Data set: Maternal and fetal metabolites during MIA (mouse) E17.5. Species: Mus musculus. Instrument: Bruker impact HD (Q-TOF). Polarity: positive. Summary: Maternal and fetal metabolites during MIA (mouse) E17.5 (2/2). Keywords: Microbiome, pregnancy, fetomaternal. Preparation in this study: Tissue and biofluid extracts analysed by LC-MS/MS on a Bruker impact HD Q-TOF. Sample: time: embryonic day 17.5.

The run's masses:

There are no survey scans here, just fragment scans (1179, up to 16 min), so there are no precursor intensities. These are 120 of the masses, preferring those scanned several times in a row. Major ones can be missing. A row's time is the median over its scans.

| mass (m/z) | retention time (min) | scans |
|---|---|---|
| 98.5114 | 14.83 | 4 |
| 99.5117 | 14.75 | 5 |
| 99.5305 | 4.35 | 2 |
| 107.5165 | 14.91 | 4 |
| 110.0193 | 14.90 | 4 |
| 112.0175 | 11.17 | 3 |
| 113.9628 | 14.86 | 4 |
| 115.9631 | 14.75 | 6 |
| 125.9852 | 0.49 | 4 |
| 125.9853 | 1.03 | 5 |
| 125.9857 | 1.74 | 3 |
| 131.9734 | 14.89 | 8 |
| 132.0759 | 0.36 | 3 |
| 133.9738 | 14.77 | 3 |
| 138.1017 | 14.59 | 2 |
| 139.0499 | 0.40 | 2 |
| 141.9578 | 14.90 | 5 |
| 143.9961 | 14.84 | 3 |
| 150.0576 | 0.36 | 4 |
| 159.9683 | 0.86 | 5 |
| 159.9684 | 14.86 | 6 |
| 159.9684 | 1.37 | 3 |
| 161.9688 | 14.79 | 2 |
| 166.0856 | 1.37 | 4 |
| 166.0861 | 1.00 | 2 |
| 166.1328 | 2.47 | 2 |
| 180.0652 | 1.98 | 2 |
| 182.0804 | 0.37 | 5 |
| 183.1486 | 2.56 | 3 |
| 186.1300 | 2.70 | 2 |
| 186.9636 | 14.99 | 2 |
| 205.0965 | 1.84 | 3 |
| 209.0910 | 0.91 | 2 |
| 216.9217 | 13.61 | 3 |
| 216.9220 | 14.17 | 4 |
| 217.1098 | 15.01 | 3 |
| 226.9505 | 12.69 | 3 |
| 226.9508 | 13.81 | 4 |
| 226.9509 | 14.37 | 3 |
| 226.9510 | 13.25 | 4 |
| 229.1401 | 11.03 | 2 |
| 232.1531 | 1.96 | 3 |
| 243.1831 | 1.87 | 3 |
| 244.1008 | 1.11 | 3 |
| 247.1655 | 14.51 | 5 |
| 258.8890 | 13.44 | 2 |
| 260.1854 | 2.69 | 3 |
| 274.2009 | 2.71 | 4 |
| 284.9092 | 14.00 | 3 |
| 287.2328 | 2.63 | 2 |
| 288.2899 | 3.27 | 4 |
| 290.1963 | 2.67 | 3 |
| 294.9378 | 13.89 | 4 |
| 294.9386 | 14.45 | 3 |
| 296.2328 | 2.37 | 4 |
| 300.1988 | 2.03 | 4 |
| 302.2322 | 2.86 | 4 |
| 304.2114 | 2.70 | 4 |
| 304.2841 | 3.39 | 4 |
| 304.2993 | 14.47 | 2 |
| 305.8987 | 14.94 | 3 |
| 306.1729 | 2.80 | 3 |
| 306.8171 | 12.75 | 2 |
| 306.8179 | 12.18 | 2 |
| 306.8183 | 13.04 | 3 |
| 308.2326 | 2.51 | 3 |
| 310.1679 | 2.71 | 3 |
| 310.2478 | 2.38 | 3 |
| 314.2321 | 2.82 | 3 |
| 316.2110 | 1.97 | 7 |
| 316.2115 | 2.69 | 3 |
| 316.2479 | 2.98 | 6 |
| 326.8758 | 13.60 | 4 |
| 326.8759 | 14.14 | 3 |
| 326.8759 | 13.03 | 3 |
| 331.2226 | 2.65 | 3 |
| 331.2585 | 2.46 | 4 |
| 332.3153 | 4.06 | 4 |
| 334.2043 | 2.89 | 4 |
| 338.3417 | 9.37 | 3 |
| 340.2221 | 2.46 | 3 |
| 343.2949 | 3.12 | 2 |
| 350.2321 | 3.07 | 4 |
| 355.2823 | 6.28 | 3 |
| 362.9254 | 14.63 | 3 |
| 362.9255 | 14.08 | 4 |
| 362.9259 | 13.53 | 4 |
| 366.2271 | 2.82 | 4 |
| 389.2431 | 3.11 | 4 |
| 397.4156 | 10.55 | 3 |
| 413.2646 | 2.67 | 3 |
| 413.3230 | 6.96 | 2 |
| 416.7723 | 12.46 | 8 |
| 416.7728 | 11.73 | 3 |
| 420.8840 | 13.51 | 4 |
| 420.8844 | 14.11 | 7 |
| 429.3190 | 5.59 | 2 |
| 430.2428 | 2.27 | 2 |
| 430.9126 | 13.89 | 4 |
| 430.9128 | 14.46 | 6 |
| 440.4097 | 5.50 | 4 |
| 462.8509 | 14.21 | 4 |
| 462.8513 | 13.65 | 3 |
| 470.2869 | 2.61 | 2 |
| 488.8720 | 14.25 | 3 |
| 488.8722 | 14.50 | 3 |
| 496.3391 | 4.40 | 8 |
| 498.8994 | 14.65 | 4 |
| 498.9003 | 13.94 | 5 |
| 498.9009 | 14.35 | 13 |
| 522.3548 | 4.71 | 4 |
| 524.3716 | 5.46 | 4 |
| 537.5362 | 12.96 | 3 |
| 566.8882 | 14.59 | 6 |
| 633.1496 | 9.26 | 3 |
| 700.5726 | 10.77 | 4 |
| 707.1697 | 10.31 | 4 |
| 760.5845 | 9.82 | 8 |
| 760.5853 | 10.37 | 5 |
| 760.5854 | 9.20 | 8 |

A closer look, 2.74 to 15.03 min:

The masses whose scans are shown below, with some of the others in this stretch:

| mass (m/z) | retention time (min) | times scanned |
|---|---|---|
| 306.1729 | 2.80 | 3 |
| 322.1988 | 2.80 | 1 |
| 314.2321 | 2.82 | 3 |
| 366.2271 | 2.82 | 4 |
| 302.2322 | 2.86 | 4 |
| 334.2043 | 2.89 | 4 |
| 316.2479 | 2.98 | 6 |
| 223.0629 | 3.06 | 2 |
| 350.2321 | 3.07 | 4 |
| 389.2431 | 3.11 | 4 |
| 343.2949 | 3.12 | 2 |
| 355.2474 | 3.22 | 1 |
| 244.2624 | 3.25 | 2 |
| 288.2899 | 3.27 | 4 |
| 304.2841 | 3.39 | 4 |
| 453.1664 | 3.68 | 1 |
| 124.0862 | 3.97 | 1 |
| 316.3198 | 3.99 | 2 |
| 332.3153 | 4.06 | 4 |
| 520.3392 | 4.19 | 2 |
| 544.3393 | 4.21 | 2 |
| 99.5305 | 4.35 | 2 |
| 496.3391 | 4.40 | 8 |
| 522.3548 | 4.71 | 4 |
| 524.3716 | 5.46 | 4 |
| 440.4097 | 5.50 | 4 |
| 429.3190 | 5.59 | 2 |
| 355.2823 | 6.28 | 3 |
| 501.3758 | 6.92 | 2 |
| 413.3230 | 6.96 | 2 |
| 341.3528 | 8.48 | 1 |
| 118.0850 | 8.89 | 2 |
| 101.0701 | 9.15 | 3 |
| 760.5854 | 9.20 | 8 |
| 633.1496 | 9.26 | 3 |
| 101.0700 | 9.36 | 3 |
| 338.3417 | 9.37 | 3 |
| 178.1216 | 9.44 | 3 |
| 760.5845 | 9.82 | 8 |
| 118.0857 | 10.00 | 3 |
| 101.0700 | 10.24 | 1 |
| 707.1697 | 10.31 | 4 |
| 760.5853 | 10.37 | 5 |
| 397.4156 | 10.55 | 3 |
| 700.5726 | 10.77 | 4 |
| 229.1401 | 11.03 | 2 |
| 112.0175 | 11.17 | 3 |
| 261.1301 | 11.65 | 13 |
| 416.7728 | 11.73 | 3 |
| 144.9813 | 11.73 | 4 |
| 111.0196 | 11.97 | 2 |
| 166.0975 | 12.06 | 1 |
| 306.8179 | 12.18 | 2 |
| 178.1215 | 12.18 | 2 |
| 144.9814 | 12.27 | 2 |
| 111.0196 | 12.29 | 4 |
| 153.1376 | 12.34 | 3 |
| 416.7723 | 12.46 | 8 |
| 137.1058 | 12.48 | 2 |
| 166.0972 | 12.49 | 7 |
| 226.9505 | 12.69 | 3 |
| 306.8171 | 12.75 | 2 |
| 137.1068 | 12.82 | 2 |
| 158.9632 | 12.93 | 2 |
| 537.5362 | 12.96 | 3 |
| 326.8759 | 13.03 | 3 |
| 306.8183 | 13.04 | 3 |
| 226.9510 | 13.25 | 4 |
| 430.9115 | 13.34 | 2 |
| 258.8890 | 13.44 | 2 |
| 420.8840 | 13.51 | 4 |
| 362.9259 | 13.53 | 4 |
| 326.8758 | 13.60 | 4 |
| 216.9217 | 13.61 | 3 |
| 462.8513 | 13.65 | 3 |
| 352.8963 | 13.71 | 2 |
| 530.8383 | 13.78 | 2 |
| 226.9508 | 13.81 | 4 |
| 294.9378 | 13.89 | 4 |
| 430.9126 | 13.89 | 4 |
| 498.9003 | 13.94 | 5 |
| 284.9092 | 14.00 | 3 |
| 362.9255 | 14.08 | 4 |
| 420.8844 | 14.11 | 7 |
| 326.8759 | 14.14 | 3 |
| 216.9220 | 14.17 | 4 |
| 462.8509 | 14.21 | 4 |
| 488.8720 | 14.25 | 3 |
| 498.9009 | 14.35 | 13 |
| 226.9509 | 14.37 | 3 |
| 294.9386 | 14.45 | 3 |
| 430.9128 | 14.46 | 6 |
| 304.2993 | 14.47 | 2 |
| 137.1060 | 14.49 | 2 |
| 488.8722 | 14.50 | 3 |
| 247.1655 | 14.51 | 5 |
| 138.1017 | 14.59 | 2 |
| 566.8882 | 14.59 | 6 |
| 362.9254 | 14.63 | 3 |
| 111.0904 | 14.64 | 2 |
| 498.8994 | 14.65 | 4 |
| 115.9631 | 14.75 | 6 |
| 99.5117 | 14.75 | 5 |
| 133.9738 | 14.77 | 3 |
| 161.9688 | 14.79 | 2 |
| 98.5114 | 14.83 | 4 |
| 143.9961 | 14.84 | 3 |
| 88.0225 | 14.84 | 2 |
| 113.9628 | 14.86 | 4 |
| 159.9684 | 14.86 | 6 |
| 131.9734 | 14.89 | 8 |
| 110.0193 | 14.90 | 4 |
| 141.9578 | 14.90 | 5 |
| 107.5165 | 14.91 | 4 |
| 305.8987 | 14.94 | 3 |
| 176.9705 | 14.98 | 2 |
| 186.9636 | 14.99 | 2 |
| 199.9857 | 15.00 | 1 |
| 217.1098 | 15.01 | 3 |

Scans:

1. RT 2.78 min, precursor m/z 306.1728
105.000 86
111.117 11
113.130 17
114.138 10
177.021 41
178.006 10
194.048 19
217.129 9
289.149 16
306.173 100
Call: Formula candidates: C14H28NO4S+ 0.61. Top candidate: [M+H]+ of C14H27NO4S. Assuming C14H28NO4S+: fragments: 289.149 C14H25O4S+, 194.048 C6H12NO4S+, 177.021 C6H9O4S+, 111.117 C8H15+, 105.000 C3H5O2S+.

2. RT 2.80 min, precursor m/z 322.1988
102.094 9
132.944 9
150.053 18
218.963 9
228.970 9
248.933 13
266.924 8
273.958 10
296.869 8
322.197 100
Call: Ion formula C16H29NNaO4+; adduct and structure open. This ion alone may not settle the call.

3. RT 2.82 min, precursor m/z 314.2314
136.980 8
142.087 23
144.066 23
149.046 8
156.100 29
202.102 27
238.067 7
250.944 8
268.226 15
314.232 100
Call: Tentative composition C17H32NO4+.

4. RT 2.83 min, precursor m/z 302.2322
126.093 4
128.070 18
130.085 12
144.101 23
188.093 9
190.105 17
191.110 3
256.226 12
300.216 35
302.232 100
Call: Ion formula C16H32NO4+; adduct and structure open. Estimated probability 0.97. Class: Carboxylic acids and derivatives.
Annotated peaks:
  128.070 = C6H10NO2+
  130.085 = C6H12NO2+
  144.101 = C7H14NO2+
  188.093 = C8H14NO4+
  256.226 = C15H30NO2+ loss of CH2O2
  302.232 = C16H32NO4+ precursor

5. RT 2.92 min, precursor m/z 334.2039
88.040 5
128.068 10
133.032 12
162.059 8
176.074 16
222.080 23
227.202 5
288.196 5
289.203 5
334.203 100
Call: Likely formula C16H31NO4S ([M+H]+, ion C16H32NO4S+). A better scan would help confirm this. Estimated probability 0.92.
Annotated peaks:
  88.040 = C3H6NO2+
  133.032 = C5H9O2S+
  162.059 = C6H12NO2S+
  176.074 = C7H14NO2S+
  222.080 = C8H16NO4S+
  227.202 = C14H27O2+
  334.203 = C16H32NO4S+ precursor

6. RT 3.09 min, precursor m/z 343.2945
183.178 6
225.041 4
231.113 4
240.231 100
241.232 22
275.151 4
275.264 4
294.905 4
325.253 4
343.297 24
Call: Ion formula C19H39N2O3+; adduct and structure open. A better scan would help confirm this. Estimated probability 0.97.
Annotated peaks:
  240.231 = C15H30NO+
  343.297 = C19H39N2O3+ precursor

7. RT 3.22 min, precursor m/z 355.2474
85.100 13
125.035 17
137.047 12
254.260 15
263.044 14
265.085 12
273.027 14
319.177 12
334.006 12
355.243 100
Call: Tentative composition C18H36NaO5+. This ion alone may not settle the call.

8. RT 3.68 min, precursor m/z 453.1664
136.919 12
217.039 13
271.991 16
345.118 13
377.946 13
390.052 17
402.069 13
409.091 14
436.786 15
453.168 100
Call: Tentative composition C24H30KO6+. This ion alone may not settle the call. Some main peaks are unassigned, so the spectrum may be mixed.

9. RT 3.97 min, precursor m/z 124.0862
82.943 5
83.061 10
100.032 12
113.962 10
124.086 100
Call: Tentative composition C6H10N3+. A better scan would help confirm this.

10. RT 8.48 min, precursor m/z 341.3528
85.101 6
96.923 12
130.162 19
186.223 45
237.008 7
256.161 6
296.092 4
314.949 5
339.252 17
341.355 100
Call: Likely formula C21H44N2O ([M+H]+, ion C21H45N2O+).

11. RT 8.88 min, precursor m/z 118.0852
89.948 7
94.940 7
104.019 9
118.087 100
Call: Ion formula C5H12NO2+; adduct and structure open. A better scan would help confirm this.

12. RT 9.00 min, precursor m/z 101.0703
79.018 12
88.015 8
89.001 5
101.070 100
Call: Tentative composition C4H9N2O+. A better scan would help confirm this.

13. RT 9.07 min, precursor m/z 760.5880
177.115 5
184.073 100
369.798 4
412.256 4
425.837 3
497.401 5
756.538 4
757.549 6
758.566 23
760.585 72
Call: Probably PC 34:1, C42H82NO8P, as [M+H]+. Estimated probability 0.75.
Annotated peaks:
  184.073 = C5H15NO4P+
  760.585 = C42H83NO8P+ precursor

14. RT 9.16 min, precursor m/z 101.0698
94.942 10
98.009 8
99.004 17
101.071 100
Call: Tentative composition C4H9N2O+.

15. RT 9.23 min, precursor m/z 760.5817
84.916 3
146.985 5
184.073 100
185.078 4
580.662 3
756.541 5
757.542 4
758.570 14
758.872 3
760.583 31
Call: Likely formula C42H82NO8P ([M+H]+, ion C42H83NO8P+). Estimated probability 0.89. Class: Glycerophospholipids. A better scan would help confirm this.
Annotated peaks:
  146.985 = C4H4O4P+
  184.073 = C5H15NO4P+
  760.583 = C42H83NO8P+ precursor

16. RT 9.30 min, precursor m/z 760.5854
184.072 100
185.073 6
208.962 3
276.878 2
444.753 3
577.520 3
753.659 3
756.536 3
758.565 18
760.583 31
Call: Likely formula C42H82NO8P ([M+H]+, ion C42H83NO8P+). Estimated probability 0.91. Class: Glycerophospholipids.
Annotated peaks:
  184.072 = C5H15NO4P+
  760.583 = C42H83NO8P+ precursor

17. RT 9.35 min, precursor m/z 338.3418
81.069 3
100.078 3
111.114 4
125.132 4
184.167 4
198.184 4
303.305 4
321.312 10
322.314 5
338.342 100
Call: Ion formula C22H44NO+; adduct and structure open.

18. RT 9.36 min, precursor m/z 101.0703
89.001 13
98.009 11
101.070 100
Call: Tentative composition C4H9N2O+. A better scan would help confirm this.

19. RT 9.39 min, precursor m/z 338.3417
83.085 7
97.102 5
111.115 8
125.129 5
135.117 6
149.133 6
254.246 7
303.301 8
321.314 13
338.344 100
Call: Probably FA 22:1 amide, C22H43NO, as [M+H]+.

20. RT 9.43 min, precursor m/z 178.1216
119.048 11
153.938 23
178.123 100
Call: Tentative composition C11H16NO+. A better scan would help confirm this.

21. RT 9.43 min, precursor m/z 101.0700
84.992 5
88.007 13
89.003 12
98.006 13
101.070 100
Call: Tentative composition C4H9N2O+. A better scan would help confirm this.

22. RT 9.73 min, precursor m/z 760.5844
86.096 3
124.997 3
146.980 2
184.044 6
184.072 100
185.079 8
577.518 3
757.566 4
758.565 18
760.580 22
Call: Likely formula C42H82NO8P ([M+H]+, ion C42H83NO8P+). Estimated probability 0.93.
Annotated peaks:
  184.072 = C5H15NO4P+
  760.580 = C42H83NO8P+ precursor

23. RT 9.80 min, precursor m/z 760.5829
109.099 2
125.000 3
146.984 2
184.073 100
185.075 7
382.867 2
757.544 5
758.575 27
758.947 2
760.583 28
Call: Likely formula C42H82NO8P ([M+H]+, ion C42H83NO8P+). Estimated probability 0.89. Class: Glycerophospholipids. A better scan would help confirm this.
Annotated peaks:
  184.073 = C5H15NO4P+
  760.583 = C42H83NO8P+ precursor

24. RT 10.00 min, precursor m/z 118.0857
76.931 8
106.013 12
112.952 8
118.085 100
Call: Tentative composition C5H12NO2+.

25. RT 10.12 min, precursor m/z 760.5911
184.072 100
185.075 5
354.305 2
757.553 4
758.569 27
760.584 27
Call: Likely formula C42H82NO8P ([M+H]+, ion C42H83NO8P+). Estimated probability 0.92. Class: Glycerophospholipids.
Annotated peaks:
  184.072 = C5H15NO4P+
  760.584 = C42H83NO8P+ precursor

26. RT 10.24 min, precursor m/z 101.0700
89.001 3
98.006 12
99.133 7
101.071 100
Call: Tentative composition C4H9N2O+. A better scan would help confirm this.

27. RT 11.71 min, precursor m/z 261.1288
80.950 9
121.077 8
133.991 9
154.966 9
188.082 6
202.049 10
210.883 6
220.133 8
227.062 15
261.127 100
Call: Reads as inorganic or metal-containing ion. A better scan would help confirm this. Estimated probability 0.70.

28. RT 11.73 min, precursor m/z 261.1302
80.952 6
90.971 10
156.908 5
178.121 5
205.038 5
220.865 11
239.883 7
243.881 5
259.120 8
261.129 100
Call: Reads as inorganic or metal-containing ion. A better scan would help confirm this. Estimated probability 0.76.

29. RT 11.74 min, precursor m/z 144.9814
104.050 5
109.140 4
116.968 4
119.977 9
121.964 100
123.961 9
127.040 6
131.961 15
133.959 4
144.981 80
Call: Reads as inorganic or metal-containing ion. Estimated probability 0.80.

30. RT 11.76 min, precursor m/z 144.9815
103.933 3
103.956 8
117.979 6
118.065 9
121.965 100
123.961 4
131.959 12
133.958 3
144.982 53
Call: Reads as inorganic or metal-containing ion. Estimated probability 0.80.

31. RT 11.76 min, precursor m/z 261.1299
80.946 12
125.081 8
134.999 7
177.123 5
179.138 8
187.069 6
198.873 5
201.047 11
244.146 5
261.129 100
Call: Reads as inorganic or metal-containing ion. A better scan would help confirm this. Estimated probability 0.62.

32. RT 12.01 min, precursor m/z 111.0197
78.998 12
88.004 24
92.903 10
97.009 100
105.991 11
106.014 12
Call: Tentative composition C2H8O3P+. A better scan would help confirm this. Some main peaks are unassigned, so the spectrum may be mixed.

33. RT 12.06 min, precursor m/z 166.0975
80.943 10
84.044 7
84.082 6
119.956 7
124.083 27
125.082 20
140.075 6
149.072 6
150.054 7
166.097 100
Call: Tentative composition C8H12N3O+. A better scan would help confirm this.

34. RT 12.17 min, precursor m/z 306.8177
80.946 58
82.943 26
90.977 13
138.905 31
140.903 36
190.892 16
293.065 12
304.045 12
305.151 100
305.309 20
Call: Reads as inorganic or metal-containing ion. A better scan would help confirm this. Estimated probability 0.61.

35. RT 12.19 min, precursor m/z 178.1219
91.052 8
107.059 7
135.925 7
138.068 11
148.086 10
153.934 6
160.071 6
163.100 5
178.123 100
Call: Ion formula C11H16NO+; adduct and structure open. A better scan would help confirm this.

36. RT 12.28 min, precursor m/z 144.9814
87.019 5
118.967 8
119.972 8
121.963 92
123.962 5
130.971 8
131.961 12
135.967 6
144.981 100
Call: Tentative composition C2H7ClO3P+. A better scan would help confirm this. Some main peaks are unassigned, so the spectrum may be mixed.

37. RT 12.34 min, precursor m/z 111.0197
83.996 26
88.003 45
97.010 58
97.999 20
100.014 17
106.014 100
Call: Tentative composition C2H8O3P+. A better scan would help confirm this. Some main peaks are unassigned, so the spectrum may be mixed.

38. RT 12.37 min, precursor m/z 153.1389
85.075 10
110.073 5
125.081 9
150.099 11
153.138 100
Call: Tentative composition C9H17N2+.

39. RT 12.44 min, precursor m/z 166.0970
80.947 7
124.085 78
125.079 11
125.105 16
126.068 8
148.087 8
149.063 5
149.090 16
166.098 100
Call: Ion formula C8H12N3O+; adduct and structure open. A better scan would help confirm this.

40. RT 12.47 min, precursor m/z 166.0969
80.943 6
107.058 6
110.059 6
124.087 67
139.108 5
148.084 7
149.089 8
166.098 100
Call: Likely formula C8H11N3O ([M+H]+, ion C8H12N3O+). A better scan would help confirm this. Estimated probability 0.86.
Annotated peaks:
  110.059 = C6H8NO+ loss of C2H4N2
  124.087 = C6H10N3+ loss of C2H2O
  166.098 = C8H12N3O+ precursor

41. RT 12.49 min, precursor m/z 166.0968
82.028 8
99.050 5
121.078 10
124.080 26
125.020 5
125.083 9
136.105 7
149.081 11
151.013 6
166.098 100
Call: Tentative composition C8H12N3O+. A better scan would help confirm this.

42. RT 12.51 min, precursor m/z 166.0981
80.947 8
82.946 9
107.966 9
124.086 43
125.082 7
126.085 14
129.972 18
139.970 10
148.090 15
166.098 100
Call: Tentative composition C8H12N3O+. A better scan would help confirm this.

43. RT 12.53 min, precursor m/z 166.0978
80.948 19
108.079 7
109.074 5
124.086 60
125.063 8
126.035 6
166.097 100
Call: Tentative composition C8H12N3O+. A better scan would help confirm this. Estimated probability 0.73.
Annotated peaks:
  124.086 = C6H10N3+ loss of C2H2O
  166.097 = C8H12N3O+ precursor

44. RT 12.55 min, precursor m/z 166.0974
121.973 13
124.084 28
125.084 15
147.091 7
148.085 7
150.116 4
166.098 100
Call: Tentative composition C8H12N3O+. A better scan would help confirm this.

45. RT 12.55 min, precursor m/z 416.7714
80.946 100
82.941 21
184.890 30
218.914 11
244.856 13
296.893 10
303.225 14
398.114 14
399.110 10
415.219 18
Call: Reads as inorganic or metal-containing ion. A better scan would help confirm this. Estimated probability 0.60.

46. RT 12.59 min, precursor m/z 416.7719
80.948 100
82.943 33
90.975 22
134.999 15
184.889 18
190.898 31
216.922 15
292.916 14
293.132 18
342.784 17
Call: Reads as inorganic or metal-containing ion. A better scan would help confirm this. Estimated probability 0.61.

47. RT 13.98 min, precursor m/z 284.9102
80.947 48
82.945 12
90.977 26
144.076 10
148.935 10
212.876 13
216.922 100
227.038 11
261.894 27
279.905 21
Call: No confident match or formula.

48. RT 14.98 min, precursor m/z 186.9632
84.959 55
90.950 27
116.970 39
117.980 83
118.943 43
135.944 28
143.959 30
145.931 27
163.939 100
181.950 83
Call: Reads as inorganic or metal-containing ion. Estimated probability 0.80.

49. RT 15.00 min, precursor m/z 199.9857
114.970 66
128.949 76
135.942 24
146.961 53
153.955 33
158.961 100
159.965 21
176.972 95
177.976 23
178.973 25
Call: Reads as inorganic or metal-containing ion. Estimated probability 0.80.

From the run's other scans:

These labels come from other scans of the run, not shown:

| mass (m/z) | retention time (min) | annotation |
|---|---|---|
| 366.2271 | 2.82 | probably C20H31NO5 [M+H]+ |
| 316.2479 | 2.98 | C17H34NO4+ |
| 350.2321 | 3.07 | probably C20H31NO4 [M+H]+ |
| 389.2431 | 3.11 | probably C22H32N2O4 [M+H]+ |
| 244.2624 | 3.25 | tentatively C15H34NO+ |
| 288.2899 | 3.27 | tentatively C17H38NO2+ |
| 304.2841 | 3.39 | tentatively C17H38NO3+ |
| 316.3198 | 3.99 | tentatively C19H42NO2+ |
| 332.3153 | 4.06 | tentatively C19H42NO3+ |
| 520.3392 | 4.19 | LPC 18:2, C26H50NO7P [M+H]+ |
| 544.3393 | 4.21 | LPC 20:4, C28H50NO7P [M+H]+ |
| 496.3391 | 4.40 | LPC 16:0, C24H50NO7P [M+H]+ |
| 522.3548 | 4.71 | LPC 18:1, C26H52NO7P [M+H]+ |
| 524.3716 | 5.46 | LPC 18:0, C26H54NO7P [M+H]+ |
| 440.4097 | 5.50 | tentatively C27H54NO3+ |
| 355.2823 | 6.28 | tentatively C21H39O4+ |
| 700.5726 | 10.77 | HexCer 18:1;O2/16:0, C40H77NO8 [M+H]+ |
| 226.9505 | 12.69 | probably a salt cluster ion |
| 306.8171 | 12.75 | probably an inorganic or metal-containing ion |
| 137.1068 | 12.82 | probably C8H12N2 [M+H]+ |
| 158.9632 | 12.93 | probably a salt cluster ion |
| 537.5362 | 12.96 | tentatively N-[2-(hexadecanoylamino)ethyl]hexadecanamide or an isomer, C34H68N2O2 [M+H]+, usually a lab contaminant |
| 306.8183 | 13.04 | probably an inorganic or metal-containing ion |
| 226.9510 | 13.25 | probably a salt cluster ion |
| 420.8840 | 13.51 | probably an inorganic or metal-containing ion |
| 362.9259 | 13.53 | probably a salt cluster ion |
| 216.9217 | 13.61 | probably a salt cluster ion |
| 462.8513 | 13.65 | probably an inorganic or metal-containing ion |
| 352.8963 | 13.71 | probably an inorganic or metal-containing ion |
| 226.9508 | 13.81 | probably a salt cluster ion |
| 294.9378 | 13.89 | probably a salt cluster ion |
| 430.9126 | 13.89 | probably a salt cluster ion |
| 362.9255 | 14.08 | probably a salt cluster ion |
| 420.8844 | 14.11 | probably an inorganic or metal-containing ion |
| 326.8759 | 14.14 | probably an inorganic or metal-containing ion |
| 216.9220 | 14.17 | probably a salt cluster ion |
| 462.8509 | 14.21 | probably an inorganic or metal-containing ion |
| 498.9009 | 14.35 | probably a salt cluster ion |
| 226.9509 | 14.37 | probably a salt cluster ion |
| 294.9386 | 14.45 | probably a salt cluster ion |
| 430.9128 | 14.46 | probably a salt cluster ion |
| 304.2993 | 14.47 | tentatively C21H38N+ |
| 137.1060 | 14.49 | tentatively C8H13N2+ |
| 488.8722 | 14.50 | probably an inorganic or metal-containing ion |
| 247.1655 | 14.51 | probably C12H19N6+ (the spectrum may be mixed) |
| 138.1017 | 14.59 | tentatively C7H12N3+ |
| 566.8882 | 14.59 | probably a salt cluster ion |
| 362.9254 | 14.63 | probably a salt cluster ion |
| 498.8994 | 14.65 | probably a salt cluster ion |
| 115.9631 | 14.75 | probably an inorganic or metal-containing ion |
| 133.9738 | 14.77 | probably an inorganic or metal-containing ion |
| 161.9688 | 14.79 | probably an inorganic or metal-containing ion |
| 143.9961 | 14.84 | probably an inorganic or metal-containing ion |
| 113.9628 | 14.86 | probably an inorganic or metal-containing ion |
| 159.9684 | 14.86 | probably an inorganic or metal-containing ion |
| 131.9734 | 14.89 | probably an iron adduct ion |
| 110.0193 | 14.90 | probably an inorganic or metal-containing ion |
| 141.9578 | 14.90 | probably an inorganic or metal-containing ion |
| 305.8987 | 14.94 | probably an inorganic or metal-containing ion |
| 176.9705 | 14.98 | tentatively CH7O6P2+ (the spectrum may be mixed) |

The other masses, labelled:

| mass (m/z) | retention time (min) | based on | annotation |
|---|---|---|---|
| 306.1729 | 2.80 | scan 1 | unknown |
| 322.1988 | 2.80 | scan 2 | probably C16H29NNaO4+ |
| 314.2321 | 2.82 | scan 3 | tentatively C17H32NO4+ |
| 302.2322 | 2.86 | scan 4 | C16H32NO4+ |
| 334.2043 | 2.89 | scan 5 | probably C16H31NO4S [M+H]+ |
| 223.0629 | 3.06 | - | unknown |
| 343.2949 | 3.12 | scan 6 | probably C19H39N2O3+ |
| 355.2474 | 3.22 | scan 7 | tentatively C18H36NaO5+ |
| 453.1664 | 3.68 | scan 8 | tentatively C24H30KO6+ (the spectrum may be mixed) |
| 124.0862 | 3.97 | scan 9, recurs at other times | tentatively C6H10N3+ (perhaps background, or a peak's tail) |
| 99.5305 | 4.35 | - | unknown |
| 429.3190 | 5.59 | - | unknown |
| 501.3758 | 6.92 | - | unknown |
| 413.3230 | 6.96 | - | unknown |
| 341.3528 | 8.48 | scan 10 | probably C21H44N2O [M+H]+ |
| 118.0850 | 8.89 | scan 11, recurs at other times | probably C5H12NO2+ (perhaps background, or a peak's tail) |
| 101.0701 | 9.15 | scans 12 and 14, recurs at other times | tentatively C4H9N2O+ (perhaps background, or a peak's tail) |
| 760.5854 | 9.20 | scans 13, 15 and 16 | likely PC 34:1, C42H82NO8P [M+H]+ |
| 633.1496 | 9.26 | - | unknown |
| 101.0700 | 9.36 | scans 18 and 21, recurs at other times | tentatively C4H9N2O+ (perhaps background, or a peak's tail) |
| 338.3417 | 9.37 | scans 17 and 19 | likely FA 22:1 amide, C22H43NO [M+H]+, usually a lab contaminant |
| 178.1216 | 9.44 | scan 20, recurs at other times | tentatively C11H16NO+ (perhaps background, or a peak's tail) |
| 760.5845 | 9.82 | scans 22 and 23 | probably C42H82NO8P [M+H]+ |
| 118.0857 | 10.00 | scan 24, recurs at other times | tentatively C5H12NO2+ (perhaps background, or a peak's tail) |
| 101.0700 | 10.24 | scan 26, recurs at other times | tentatively C4H9N2O+ (perhaps background, or a peak's tail) |
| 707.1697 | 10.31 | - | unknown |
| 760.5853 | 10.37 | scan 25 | probably C42H82NO8P [M+H]+ |
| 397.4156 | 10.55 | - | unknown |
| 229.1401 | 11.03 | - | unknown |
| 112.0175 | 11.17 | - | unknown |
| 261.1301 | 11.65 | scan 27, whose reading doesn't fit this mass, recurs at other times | unknown (perhaps background, or a peak's tail) |
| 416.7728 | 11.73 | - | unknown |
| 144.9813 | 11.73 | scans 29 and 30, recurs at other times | probably an inorganic or metal-containing ion (perhaps background, or a peak's tail) |
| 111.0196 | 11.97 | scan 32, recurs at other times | tentatively C2H8O3P+ (the spectrum may be mixed) (perhaps background, or a peak's tail) |
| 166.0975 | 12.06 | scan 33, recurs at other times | tentatively C8H12N3O+ (perhaps background, or a peak's tail) |
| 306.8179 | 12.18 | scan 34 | probably an inorganic or metal-containing ion |
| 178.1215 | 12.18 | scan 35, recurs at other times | probably C11H16NO+ (perhaps background, or a peak's tail) |
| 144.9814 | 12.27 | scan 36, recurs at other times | tentatively C2H7ClO3P+ (the spectrum may be mixed) (perhaps background, or a peak's tail) |
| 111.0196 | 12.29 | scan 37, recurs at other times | tentatively C2H8O3P+ (the spectrum may be mixed) (perhaps background, or a peak's tail) |
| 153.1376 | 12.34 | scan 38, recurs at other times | tentatively C9H17N2+ (perhaps background, or a peak's tail) |
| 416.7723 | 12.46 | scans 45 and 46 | probably an inorganic or metal-containing ion |
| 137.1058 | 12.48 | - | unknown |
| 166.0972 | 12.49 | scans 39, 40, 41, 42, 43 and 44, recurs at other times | probably C8H11N3O [M+H]+ (perhaps background, or a peak's tail) |
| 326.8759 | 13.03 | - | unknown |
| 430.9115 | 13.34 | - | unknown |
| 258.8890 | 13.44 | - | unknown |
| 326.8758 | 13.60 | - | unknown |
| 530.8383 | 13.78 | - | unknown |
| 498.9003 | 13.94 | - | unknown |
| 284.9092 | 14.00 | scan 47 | unknown |
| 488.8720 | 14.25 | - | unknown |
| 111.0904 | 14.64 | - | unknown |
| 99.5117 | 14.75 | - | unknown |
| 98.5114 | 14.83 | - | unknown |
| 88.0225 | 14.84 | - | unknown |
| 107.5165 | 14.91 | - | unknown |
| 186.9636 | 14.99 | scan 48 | probably an inorganic or metal-containing ion |
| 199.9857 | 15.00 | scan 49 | probably an inorganic or metal-containing ion |
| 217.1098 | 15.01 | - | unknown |